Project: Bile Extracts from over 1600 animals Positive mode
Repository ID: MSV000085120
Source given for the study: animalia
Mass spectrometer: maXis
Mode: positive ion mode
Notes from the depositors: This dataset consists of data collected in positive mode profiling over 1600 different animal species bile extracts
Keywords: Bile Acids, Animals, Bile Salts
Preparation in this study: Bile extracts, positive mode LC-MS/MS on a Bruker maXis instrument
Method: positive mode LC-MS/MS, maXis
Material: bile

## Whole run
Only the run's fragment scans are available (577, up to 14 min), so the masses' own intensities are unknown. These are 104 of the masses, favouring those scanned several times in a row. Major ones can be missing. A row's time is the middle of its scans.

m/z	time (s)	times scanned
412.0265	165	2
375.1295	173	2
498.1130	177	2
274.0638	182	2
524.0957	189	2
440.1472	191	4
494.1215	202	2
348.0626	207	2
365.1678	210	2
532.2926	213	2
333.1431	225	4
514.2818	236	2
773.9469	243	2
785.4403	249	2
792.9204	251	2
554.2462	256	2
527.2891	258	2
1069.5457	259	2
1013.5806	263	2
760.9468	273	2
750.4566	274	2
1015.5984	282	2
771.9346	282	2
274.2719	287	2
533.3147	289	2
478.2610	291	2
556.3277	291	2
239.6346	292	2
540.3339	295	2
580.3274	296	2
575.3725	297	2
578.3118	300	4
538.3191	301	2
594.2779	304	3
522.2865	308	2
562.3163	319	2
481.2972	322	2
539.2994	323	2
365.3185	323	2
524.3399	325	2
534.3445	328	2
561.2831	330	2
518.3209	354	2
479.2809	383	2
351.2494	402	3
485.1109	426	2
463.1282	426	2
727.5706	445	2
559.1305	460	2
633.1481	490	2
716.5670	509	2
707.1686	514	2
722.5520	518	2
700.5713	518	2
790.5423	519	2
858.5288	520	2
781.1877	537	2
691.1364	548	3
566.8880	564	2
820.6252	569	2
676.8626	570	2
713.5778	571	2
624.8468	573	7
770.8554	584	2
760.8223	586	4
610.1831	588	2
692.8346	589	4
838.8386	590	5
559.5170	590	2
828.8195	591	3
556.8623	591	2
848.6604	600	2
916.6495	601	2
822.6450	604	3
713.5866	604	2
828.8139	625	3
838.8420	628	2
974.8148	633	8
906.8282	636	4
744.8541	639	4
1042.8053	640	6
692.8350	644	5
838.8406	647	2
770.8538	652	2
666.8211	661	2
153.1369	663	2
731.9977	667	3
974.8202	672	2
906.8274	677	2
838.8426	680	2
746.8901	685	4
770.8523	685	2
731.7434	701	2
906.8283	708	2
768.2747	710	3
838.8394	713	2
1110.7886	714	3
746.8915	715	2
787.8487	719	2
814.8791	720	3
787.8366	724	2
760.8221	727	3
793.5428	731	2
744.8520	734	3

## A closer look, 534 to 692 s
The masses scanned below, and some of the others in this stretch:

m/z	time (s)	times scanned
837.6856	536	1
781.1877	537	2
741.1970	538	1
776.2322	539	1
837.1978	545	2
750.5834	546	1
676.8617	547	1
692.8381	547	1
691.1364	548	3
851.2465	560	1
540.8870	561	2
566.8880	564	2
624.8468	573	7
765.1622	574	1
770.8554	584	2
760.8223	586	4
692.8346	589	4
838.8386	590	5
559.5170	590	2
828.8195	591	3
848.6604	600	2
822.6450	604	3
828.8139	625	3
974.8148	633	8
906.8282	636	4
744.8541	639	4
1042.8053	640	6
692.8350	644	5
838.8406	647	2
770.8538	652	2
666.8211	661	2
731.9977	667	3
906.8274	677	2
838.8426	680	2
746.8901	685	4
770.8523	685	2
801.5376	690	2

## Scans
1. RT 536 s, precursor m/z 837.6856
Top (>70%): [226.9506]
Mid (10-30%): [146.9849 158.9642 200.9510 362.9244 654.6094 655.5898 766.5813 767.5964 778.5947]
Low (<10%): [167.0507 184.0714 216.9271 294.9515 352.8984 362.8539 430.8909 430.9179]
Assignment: Best ion formula, uncertain: C47H95N2NaO6P+. This scan alone may not settle the call.

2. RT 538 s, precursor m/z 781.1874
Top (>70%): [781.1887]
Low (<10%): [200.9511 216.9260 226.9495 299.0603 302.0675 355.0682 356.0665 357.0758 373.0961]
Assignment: Likely siloxane background ion.

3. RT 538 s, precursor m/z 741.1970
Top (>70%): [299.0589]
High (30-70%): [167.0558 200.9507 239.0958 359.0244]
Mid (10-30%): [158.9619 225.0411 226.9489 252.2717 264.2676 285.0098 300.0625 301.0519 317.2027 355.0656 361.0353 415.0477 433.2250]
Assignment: Likely siloxane background ion. This scan alone may not settle the call.

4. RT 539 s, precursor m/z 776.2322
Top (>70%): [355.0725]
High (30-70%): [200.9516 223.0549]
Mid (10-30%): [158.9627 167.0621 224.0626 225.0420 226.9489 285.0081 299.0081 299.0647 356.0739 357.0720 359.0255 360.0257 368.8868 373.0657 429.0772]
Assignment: Likely siloxane background ion. This scan alone may not settle the call.

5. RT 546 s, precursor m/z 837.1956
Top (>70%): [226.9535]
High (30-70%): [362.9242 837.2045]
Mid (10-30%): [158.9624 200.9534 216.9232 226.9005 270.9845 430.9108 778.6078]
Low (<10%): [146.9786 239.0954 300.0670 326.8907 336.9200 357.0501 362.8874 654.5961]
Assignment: Likely siloxane background ion. This scan alone may not settle the call.

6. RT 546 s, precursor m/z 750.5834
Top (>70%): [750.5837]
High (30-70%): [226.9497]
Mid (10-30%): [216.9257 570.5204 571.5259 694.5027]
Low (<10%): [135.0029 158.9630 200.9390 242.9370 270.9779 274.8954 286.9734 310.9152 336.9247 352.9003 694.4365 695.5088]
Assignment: Best ion formula, uncertain: C44H80NO8+. This scan alone may not settle the call.

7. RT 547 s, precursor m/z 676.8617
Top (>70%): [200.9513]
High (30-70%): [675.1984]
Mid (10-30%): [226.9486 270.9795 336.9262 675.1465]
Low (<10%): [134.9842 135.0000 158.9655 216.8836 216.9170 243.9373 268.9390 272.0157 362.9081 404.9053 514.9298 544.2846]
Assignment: Likely inorganic or metal-containing ion.

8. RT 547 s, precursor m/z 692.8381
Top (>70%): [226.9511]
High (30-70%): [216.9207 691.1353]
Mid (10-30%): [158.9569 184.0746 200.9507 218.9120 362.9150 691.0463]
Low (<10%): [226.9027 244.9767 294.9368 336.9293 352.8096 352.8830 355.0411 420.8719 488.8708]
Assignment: Likely inorganic or metal-containing ion.

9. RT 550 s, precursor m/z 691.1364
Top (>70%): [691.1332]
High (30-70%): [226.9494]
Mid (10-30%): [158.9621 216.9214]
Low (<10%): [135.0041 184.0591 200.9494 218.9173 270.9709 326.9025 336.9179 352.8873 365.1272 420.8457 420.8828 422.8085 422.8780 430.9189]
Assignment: Likely inorganic or metal-containing ion. This scan alone may not settle the call.

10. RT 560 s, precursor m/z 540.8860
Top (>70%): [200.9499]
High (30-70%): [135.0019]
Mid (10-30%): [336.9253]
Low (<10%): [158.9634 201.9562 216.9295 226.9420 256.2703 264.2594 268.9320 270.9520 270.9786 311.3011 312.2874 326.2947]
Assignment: Likely inorganic or metal-containing ion.

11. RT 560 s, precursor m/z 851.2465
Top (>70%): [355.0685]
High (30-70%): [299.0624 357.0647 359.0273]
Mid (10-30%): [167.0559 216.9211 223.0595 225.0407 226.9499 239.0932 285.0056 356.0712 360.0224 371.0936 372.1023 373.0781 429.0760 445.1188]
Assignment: Likely siloxane background ion.

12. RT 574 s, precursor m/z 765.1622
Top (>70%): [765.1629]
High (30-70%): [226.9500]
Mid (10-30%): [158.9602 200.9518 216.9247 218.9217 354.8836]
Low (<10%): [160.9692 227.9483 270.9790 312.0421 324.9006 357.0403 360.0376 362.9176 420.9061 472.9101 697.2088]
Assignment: Likely siloxane background ion. This scan alone may not settle the call.

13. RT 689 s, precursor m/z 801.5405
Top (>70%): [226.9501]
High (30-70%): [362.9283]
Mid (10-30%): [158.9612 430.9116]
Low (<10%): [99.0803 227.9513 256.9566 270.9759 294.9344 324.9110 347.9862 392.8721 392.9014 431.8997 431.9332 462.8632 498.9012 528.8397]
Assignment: Best ion formula, uncertain: C45H79NaO8P+. Another ion of the same compound would help confirm this. Some main peaks are unassigned, so the spectrum may be mixed.

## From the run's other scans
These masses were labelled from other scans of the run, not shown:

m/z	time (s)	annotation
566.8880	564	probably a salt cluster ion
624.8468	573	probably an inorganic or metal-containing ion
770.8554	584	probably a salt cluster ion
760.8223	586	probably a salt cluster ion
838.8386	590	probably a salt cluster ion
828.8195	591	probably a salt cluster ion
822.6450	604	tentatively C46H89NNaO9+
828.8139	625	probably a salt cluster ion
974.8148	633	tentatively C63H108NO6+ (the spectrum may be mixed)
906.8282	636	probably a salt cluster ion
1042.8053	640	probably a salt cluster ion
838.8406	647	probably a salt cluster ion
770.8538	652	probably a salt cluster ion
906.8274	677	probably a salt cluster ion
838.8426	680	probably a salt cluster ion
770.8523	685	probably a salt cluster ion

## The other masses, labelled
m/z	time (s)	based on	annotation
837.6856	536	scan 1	tentatively C47H95N2NaO6P+
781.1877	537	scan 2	probably a siloxane background ion
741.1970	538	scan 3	probably a siloxane background ion
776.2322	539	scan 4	probably a siloxane background ion
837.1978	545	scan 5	probably a siloxane background ion
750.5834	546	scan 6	tentatively C44H80NO8+
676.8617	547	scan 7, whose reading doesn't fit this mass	unknown
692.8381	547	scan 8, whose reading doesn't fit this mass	unknown
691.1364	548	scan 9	probably an inorganic or metal-containing ion
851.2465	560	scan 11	probably a siloxane background ion
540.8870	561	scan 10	probably an inorganic or metal-containing ion
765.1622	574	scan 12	probably a siloxane background ion
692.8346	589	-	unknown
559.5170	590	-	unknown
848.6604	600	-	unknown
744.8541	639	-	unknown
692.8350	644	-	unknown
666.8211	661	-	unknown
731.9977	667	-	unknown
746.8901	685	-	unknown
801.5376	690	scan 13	tentatively C45H79NaO8P+ (the spectrum may be mixed)